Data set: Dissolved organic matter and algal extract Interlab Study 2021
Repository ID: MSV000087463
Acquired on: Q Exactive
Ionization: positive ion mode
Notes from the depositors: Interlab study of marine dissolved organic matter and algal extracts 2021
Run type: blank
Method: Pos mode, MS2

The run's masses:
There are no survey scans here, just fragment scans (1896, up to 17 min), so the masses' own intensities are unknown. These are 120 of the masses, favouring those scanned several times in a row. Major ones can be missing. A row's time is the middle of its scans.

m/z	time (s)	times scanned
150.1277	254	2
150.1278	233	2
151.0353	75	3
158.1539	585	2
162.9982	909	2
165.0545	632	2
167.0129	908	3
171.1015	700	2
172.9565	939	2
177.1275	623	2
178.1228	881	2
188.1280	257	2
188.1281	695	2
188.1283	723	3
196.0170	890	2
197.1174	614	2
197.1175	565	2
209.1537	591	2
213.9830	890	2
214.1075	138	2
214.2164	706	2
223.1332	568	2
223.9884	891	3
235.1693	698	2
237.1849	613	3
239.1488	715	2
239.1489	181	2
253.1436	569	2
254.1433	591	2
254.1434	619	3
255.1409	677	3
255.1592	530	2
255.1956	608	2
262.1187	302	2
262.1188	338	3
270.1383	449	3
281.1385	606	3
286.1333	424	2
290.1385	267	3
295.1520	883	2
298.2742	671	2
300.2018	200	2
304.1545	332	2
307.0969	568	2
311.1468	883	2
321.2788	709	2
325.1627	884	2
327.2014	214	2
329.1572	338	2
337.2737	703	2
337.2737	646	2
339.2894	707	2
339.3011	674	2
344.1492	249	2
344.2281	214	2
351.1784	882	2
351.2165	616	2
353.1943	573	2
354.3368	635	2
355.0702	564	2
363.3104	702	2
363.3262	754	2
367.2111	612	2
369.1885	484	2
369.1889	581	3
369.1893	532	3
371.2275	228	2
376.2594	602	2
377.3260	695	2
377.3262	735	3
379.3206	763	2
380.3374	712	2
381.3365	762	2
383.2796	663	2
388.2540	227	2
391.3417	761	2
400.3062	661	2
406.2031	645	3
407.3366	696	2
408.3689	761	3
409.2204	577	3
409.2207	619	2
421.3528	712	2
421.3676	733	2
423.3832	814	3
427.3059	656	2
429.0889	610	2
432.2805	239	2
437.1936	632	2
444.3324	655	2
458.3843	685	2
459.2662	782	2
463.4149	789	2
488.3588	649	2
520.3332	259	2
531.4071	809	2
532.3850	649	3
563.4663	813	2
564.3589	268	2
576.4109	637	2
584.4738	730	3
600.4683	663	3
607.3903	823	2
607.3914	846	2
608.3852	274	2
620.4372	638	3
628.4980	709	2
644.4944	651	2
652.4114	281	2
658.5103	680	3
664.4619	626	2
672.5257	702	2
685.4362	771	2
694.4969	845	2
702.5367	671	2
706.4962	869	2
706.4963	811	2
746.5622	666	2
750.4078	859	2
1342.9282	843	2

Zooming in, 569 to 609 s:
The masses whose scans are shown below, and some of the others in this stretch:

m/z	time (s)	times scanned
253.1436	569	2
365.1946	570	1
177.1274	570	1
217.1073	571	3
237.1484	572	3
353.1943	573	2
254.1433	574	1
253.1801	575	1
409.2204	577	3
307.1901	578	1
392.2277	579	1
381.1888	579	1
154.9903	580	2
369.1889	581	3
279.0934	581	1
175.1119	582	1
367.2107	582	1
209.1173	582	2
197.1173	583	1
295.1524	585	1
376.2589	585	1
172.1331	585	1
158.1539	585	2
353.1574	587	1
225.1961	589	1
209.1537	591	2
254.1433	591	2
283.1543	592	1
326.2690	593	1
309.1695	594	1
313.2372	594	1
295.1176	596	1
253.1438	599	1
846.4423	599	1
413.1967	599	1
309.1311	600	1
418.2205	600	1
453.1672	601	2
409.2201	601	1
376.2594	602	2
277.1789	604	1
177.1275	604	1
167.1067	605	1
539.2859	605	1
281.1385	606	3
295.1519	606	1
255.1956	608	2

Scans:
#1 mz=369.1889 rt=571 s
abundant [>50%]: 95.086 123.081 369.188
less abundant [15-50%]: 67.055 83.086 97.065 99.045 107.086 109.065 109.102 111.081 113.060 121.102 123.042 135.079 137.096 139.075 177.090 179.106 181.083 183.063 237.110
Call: By mass alone: 83.086 C6H11+, 67.055 C5H7+. Ranked ion formulas (unconfirmed): C17H30NaO7+ 0.13. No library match.

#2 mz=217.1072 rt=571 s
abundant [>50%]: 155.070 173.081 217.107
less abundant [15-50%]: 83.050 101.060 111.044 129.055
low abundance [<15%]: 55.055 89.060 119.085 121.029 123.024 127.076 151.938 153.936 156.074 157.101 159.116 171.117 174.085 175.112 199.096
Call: Tentatively Lactone G (AA-DEG), O=C1CCCCC(=O)OCCOCCO1 or a related isomer (C10H16O5, [M+H]+).
Chance of each structure for C10H16O5 [M+H]+:
- Lactone G (AA-DEG), O=C1CCCCC(=O)OCCOCCO1 (0.35)
- something else (0.65)
Assigned peaks:
- 55.055 C4H7+
- 83.050 C5H7O+
- 89.060 C4H9O2+
- 101.060 C5H9O2+
- 111.044 C6H7O2+
- 119.085 C9H11+
- 121.029 C7H5O2+
- 127.076 C7H11O2+ (C3H6O3 lost)
- 129.055 C6H9O3+ (C4H8O2 lost)
- 155.070 C8H11O3+ (C2H6O2 lost)
- 173.081 C8H13O4+ (C2H4O lost)
- 199.096 C10H15O4+ (H2O lost)
- 217.107 C10H17O5+ (precursor)

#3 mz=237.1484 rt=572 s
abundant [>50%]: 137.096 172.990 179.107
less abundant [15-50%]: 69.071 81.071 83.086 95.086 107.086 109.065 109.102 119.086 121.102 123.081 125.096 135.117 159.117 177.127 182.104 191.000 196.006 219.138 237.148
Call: Likely formula C14H20O3 ([M+H]+, ion C14H21O3+).
Assigned peaks:
- 69.071 C5H9+
- 81.071 C6H9+
- 83.086 C6H11+
- 95.086 C7H11+
- 107.086 C8H11+
- 109.065 C7H9O+
- 109.102 C8H13+
- 119.086 C9H11+
- 159.117 C12H15+ (C2H6O3 lost)
- 177.127 C12H17O+ (C2H4O2 lost)
- 179.107 C11H15O2+ (C3H6O lost)
- 219.138 C14H19O2+ (H2O lost)
- 237.148 C14H21O3+ (precursor)

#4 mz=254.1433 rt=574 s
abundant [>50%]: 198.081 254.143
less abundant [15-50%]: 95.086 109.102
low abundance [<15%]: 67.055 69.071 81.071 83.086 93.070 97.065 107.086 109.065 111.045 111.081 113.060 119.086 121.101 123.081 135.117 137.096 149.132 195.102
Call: [M+H]+ of C11H19N5S, probably Irgarol, CSc1nc(NC2CC2)nc(NC(C)(C)C)n1. A better scan would help confirm this.
Chance of each structure for C11H19N5S [M+H]+:
- Irgarol, CSc1nc(NC2CC2)nc(NC(C)(C)C)n1 (0.90)
- something else (0.10)
Assigned peaks:
- 67.055 C5H7+
- 69.071 C5H9+
- 81.071 C6H9+
- 83.086 C6H11+
- 93.070 C7H9+
- 95.086 C7H11+
- 107.086 C8H11+
- 109.102 C8H13+
- 198.081 C7H12N5S+ (piece *Nc1nc(NC2CC2)nc(SC)n1)
- 254.143 C11H20N5S+ (precursor)

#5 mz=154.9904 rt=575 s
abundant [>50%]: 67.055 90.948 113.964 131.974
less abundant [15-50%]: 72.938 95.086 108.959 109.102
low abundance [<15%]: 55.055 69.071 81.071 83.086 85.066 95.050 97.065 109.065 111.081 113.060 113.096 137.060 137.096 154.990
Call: Reads as iron adduct ion (FeC4H7N2O+).

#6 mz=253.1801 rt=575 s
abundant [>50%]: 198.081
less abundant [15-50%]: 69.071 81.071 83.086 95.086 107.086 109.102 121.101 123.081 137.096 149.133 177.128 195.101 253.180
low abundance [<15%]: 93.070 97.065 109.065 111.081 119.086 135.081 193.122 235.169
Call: Composition C15H25O3+; not identified further.
Assigned peaks:
- 69.071 C5H9+
- 81.071 C6H9+
- 83.086 C6H11+
- 93.070 C7H9+
- 95.086 C7H11+
- 97.065 C6H9O+
- 107.086 C8H11+
- 109.065 C7H9O+
- 109.102 C8H13+
- 111.081 C7H11O+
- 119.086 C9H11+
- 135.081 C9H11O+
- 149.133 C11H17+
- 177.128 C12H17O+ (C3H8O2 lost)
- 193.122 C12H17O2+ (C3H8O lost)
- 195.101 C11H15O3+ (C4H10 lost)
- 235.169 C15H23O2+ (H2O lost)
- 253.180 C15H25O3+ (precursor)

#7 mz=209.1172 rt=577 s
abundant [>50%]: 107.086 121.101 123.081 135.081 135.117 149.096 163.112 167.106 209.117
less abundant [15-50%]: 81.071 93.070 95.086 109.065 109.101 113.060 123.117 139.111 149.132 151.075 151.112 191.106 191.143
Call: Composition C12H17O3+; not identified further.
Assigned peaks:
- 81.071 C6H9+
- 93.070 C7H9+
- 95.086 C7H11+
- 107.086 C8H11+
- 109.065 C7H9O+
- 109.101 C8H13+
- 113.060 C6H9O2+ (C6H8O lost)
- 135.081 C9H11O+ (C3H6O2 lost)
- 139.111 C9H15O+ (C3H2O2 lost)
- 149.096 C10H13O+ (C2H4O2 lost)
- 151.075 C9H11O2+ (C3H6O lost)
- 151.112 C10H15O+ (C2H2O2 lost)
- 163.112 C11H15O+ (CH2O2 lost)
- 167.106 C10H15O2+ (C2H2O lost)
- 191.106 C12H15O2+ (H2O lost)
- 209.117 C12H17O3+ (precursor)

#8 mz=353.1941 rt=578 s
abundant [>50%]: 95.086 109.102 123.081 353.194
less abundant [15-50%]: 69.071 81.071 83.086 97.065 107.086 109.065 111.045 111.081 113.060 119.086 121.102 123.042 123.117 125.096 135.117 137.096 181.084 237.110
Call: Ion formula probably C19H29O6+. Another ion of the same compound would help confirm this.
Assigned peaks:
- 69.071 C5H9+
- 81.071 C6H9+
- 83.086 C6H11+
- 95.086 C7H11+
- 97.065 C6H9O+
- 107.086 C8H11+
- 109.065 C7H9O+
- 109.102 C8H13+
- 111.045 C6H7O2+
- 111.081 C7H11O+
- 113.060 C6H9O2+
- 119.086 C9H11+
- 353.194 C19H29O6+ (precursor)

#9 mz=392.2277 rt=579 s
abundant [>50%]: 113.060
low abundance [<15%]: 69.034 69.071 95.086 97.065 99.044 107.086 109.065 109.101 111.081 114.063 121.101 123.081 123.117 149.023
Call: Ranked ion formulas (unconfirmed): C18H34NO8+ 0.34; C22H34NO3S+ 0.14. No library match.

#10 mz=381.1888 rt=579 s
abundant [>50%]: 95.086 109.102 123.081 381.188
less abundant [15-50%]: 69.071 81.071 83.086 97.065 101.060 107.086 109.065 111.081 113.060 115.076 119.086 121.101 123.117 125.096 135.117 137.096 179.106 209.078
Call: Likely formula C18H30O7 ([M+Na]+, ion C18H30NaO7+).
Assigned peaks:
- 69.071 C5H9+
- 81.071 C6H9+
- 83.086 C6H11+
- 95.086 C7H11+
- 97.065 C6H9O+
- 101.060 C5H9O2+
- 107.086 C8H11+
- 109.065 C7H9O+
- 109.102 C8H13+
- 111.081 C7H11O+
- 113.060 C6H9O2+
- 115.076 C6H11O2+
- 119.086 C9H11+
- 209.078 C9H14NaO4+
- 381.188 C18H30NaO7+ (precursor)

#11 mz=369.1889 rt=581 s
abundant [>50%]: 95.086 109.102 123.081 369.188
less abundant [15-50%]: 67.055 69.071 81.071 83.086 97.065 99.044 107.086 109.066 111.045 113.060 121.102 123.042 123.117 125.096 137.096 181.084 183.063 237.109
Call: By mass alone: 83.086 C6H11+, 81.071 C6H9+, 69.071 C5H9+, 67.055 C5H7+. No confident formula. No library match.

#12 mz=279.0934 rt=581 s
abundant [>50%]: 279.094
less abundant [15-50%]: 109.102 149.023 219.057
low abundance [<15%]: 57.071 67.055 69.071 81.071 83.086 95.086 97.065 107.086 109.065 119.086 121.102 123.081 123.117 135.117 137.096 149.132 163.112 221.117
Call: Ion formula probably C18H16OP+. This spectrum alone may not be enough to confirm it.

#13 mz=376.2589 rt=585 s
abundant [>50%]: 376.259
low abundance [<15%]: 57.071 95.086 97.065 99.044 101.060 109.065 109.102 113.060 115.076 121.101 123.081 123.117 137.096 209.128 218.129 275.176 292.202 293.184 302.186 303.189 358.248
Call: [M+H]+ of C21H33N3O3; best candidate, uncertain: CC(C)(C)C(=O)Nc1cc(NC(=O)C(C)(C)C)cc(NC(=O)C(C)(C)C)c1.
Chance of each structure for C21H33N3O3 [M+H]+:
- CC(C)(C)C(=O)Nc1cc(NC(=O)C(C)(C)C)cc(NC(=O)C(C)(C)C)c1 (0.57)
- CC(C)(C)C(=O)Nc1cccc(NC(=O)C(C)(C)C)c1NC(=O)C(C)(C)C (0.04)
- something else (0.39)
Assigned peaks:
- 57.071 C4H9+
- 95.086 C7H11+
- 97.065 C6H9O+
- 99.044 C5H7O2+
- 101.060 C5H9O2+
- 109.065 C7H9O+
- 109.102 C8H13+
- 113.060 C6H9O2+
- 115.076 C6H11O2+
- 209.128 C11H17N2O2+
- 218.129 C12H16N3O+
- 275.176 C16H23N2O2+
- 292.202 C16H26N3O2+ (C5H8O lost)
- 293.184 C16H25N2O3+ (C5H9N lost)
- 302.186 C17H24N3O2+ (C4H10O lost)
- 358.248 C21H32N3O2+ (H2O lost)
- 376.259 C21H34N3O3+ (precursor)

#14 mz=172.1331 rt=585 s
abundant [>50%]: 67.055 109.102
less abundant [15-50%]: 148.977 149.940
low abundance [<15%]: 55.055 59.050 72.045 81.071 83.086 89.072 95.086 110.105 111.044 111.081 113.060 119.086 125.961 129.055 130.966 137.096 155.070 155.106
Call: Composition C9H18NO2+; not identified further.
Assigned peaks:
- 55.055 C4H7+
- 59.050 C3H7O+
- 67.055 C5H7+
- 81.071 C6H9+ (C3H9NO2 lost)
- 83.086 C6H11+ (C3H7NO2 lost)
- 95.086 C7H11+ (C2H7NO2 lost)
- 109.102 C8H13+ (CH5NO2 lost)
- 111.081 C7H11O+ (C2H7NO lost)
- 113.060 C6H9O2+ (C3H9N lost)
- 119.086 C9H11+ (2 H2O + NH3 lost)
- 155.106 C9H15O2+ (NH3 lost)

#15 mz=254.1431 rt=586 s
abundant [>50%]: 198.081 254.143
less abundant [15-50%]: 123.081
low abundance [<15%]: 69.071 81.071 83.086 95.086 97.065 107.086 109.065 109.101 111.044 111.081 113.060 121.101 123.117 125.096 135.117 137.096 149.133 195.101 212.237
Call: C11H19N5S, seen as [M+H]+; assigned to Irgarol, CSc1nc(NC2CC2)nc(NC(C)(C)C)n1. Likely class: Triazines.
Chance of each structure for C11H19N5S [M+H]+:
- Irgarol, CSc1nc(NC2CC2)nc(NC(C)(C)C)n1 (1.00)
- something else (0.00)
Assigned peaks:
- 69.071 C5H9+
- 81.071 C6H9+
- 83.086 C6H11+
- 95.086 C7H11+
- 107.086 C8H11+
- 109.101 C8H13+
- 198.081 C7H12N5S+ (piece *Nc1nc(NC2CC2)nc(SC)n1)
- 254.143 C11H20N5S+ (precursor)

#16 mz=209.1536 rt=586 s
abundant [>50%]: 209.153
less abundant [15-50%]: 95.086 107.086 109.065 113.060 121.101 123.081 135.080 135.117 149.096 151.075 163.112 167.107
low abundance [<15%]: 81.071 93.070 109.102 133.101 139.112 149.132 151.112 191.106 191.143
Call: Composition C13H21O2+; not identified further.
Assigned peaks:
- 81.071 C6H9+
- 93.070 C7H9+
- 95.086 C7H11+
- 107.086 C8H11+
- 109.065 C7H9O+
- 109.102 C8H13+
- 113.060 C6H9O2+ (C7H12 lost)
- 133.101 C10H13+ (C3H8O2 lost)
- 135.080 C9H11O+ (C4H10O lost)
- 139.112 C9H15O+ (C4H6O lost)
- 149.096 C10H13O+ (C3H8O lost)
- 149.132 C11H17+ (C2H4O2 lost)
- 151.075 C9H11O2+ (C4H10 lost)
- 151.112 C10H15O+ (C3H6O lost)
- 163.112 C11H15O+ (C2H6O lost)
- 167.107 C10H15O2+ (C3H6 lost)
- 191.143 C13H19O+ (H2O lost)
- 209.153 C13H21O2+ (precursor)

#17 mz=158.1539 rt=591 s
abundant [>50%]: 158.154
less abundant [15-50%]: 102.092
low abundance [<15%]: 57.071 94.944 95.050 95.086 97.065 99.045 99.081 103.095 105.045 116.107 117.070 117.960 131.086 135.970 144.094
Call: Likely formula C9H19NO ([M+H]+, ion C9H20NO+). A better scan would help confirm this.
Assigned peaks:
- 57.071 C4H9+
- 95.086 C7H11+
- 102.092 C5H12NO+ (C4H8 lost)
- 158.154 C9H20NO+ (precursor)

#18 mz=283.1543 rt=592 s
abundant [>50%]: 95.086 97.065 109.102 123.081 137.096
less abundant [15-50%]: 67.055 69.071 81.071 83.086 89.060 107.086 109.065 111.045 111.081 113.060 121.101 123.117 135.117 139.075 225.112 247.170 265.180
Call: Likely formula C15H22O5 ([M+H]+, ion C15H23O5+).
Chance of each structure for C15H22O5 [M+H]+:
- artemisinin, CC1CCC2C(C)C(=O)OC3OC4(C)CCC1C32OO4 (0.29)
- CC(C=CC1(O)C2(C)COC1(C)CC(O)C2)=CC(=O)O (0.09)
- CC1CCC23OOC(C)(O2)C2OC3(C1)C(C)C(=O)C2C (0.05)
- something else (0.57)
Assigned peaks:
- 67.055 C5H7+
- 69.071 C5H9+
- 81.071 C6H9+
- 83.086 C6H11+
- 89.060 C4H9O2+
- 95.086 C7H11+
- 97.065 C6H9O+
- 107.086 C8H11+
- 109.065 C7H9O+
- 109.102 C8H13+
- 111.045 C6H7O2+
- 111.081 C7H11O+
- 113.060 C6H9O2+
- 139.075 C8H11O2+
- 225.112 C12H17O4+ (C3H6O lost)

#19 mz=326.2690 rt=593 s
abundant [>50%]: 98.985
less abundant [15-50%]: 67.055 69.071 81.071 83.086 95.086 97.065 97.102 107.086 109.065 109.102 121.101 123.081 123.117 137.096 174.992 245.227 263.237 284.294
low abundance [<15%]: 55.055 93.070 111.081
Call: Composition C19H36NO3+; not identified further.
Assigned peaks:
- 55.055 C4H7+
- 67.055 C5H7+
- 69.071 C5H9+
- 81.071 C6H9+
- 83.086 C6H11+
- 93.070 C7H9+
- 95.086 C7H11+
- 97.065 C6H9O+
- 97.102 C7H13+
- 107.086 C8H11+
- 109.065 C7H9O+
- 109.102 C8H13+
- 111.081 C7H11O+
- 245.227 C18H29+
- 263.237 C18H31O+ (CH5NO2 lost)

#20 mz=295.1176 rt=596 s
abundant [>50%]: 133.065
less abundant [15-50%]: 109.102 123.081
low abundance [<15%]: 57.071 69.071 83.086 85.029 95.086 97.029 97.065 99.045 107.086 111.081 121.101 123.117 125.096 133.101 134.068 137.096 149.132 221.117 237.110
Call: Ion formula probably C15H19O6+.
Assigned peaks:
- 57.071 C4H9+
- 69.071 C5H9+
- 83.086 C6H11+
- 85.029 C4H5O2+
- 95.086 C7H11+
- 97.029 C5H5O2+
- 97.065 C6H9O+
- 99.045 C5H7O2+
- 107.086 C8H11+
- 109.102 C8H13+
- 111.081 C7H11O+
- 133.065 C9H9O+
- 133.101 C10H13+
- 149.132 C11H17+
- 221.117 C13H17O3+ (C2H2O3 lost)

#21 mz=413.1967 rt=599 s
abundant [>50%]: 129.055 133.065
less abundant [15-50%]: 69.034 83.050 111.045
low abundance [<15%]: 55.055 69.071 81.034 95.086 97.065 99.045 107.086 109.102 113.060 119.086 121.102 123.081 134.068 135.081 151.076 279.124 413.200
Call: Ion formula probably C24H29O6+.
Assigned peaks:
- 55.055 C4H7+
- 69.034 C4H5O+
- 69.071 C5H9+
- 81.034 C5H5O+
- 83.050 C5H7O+
- 95.086 C7H11+
- 97.065 C6H9O+
- 99.045 C5H7O2+
- 107.086 C8H11+
- 109.102 C8H13+
- 111.045 C6H7O2+
- 113.060 C6H9O2+
- 119.086 C9H11+
- 129.055 C6H9O3+
- 133.065 C9H9O+
- 135.081 C9H11O+
- 151.076 C9H11O2+
- 279.124 C15H19O5+
- 413.200 C24H29O6+ (precursor)

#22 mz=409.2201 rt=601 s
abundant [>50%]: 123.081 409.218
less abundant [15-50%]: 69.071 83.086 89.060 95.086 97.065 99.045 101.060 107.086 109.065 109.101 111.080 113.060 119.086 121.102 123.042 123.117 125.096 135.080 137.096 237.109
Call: Ion formula probably C20H34NaO7+.
Assigned peaks:
- 69.071 C5H9+
- 83.086 C6H11+
- 89.060 C4H9O2+
- 95.086 C7H11+
- 97.065 C6H9O+
- 99.045 C5H7O2+
- 101.060 C5H9O2+
- 107.086 C8H11+
- 109.065 C7H9O+
- 109.101 C8H13+
- 111.080 C7H11O+
- 113.060 C6H9O2+
- 119.086 C9H11+
- 123.042 C5H8NaO2+
- 135.080 C9H11O+
- 237.109 C11H18NaO4+
- 409.218 C20H34NaO7+ (precursor)

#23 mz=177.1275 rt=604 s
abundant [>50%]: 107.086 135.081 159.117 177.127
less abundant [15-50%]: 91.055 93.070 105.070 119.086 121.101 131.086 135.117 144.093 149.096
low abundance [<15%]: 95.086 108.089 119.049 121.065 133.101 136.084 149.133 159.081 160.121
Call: Composition C12H17O+; not identified further.
Assigned peaks:
- 91.055 C7H7+ (C5H10O lost)
- 93.070 C7H9+ (C5H8O lost)
- 95.086 C7H11+ (C5H6O lost)
- 105.070 C8H9+ (C4H8O lost)
- 107.086 C8H11+ (C4H6O lost)
- 119.049 C8H7O+ (C4H10 lost)
- 119.086 C9H11+ (C3H6O lost)
- 121.065 C8H9O+ (C4H8 lost)
- 131.086 C10H11+ (C2H6O lost)
- 133.101 C10H13+ (C2H4O lost)
- 135.081 C9H11O+ (C3H6 lost)
- 149.096 C10H13O+ (C2H4 lost)
- 149.133 C11H17+ (CO lost)
- 159.117 C12H15+ (H2O lost)
- 177.127 C12H17O+ (precursor)

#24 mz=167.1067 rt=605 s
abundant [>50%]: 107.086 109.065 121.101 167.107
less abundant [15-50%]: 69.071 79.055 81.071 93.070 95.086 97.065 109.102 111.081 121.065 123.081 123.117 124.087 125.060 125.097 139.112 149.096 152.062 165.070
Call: Composition C10H15O2+; not identified further.
Assigned peaks:
- 69.071 C5H9+ (C5H6O2 lost)
- 79.055 C6H7+ (C4H8O2 lost)
- 81.071 C6H9+ (C4H6O2 lost)
- 93.070 C7H9+ (C3H6O2 lost)
- 95.086 C7H11+ (C3H4O2 lost)
- 97.065 C6H9O+ (C4H6O lost)
- 107.086 C8H11+ (C2H4O2 lost)
- 109.065 C7H9O+ (C3H6O lost)
- 109.102 C8H13+ (C2H2O2 lost)
- 111.081 C7H11O+ (C3H4O lost)
- 121.065 C8H9O+ (C2H6O lost)
- 125.060 C7H9O2+ (C3H6 lost)
- 139.112 C9H15O+ (CO lost)
- 149.096 C10H13O+ (H2O lost)
- 167.107 C10H15O2+ (precursor)

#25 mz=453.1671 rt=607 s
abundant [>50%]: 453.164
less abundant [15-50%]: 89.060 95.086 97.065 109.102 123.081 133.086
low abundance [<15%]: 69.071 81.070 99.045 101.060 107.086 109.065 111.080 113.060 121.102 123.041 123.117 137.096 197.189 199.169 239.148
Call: By mass alone: 95.086 C7H11+, 89.060 C4H9O2+, 69.071 C5H9+. No confident formula. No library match.

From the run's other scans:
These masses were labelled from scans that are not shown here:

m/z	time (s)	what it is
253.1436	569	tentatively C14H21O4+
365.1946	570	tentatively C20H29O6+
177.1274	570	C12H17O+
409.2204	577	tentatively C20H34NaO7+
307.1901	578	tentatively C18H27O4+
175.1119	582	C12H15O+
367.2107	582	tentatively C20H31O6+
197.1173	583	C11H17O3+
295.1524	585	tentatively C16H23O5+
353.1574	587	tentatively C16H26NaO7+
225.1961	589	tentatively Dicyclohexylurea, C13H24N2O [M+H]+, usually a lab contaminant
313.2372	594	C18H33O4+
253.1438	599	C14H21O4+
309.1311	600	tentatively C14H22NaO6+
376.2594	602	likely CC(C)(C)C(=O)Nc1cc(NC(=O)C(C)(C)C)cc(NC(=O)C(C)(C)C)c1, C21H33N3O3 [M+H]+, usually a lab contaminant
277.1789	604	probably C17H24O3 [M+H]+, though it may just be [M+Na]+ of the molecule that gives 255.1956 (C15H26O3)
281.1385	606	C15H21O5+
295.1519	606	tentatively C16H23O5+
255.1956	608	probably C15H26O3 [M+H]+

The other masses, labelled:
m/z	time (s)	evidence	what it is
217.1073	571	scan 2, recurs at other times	tentatively Lactone G (AA-DEG) or an isomer, C10H16O5 [M+H]+, usually a lab contaminant (perhaps background, or a peak's tail)
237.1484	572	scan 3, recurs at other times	probably C14H20O3 [M+H]+ (perhaps background, or a peak's tail)
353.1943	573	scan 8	tentatively C19H29O6+
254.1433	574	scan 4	likely Irgarol, C11H19N5S [M+H]+
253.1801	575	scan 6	C15H25O3+
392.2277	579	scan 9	unknown
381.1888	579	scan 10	probably C18H30O7 [M+Na]+
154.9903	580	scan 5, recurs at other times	probably an iron adduct ion (perhaps background, or a peak's tail)
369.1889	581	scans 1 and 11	unknown
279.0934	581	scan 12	tentatively C18H16OP+
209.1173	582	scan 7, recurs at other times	C12H17O3+ (perhaps background, or a peak's tail)
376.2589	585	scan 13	tentatively CC(C)(C)C(=O)Nc1cc(NC(=O)C(C)(C)C)cc(NC(=O)C(C)(C)C)c1, C21H33N3O3 [M+H]+, usually a lab contaminant
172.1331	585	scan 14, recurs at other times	C9H18NO2+ (perhaps background, or a peak's tail)
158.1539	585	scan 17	probably C9H19NO [M+H]+
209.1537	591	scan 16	C13H21O2+
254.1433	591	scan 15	Irgarol, C11H19N5S [M+H]+
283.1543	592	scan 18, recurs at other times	probably C15H22O5 [M+H]+ (perhaps background, or a peak's tail)
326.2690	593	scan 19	C19H36NO3+
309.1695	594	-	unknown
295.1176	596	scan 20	tentatively C15H19O6+
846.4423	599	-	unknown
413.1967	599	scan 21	tentatively C24H29O6+
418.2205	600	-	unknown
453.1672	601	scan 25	unknown
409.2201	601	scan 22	tentatively C20H34NaO7+
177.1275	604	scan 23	C12H17O+
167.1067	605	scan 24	C10H15O2+
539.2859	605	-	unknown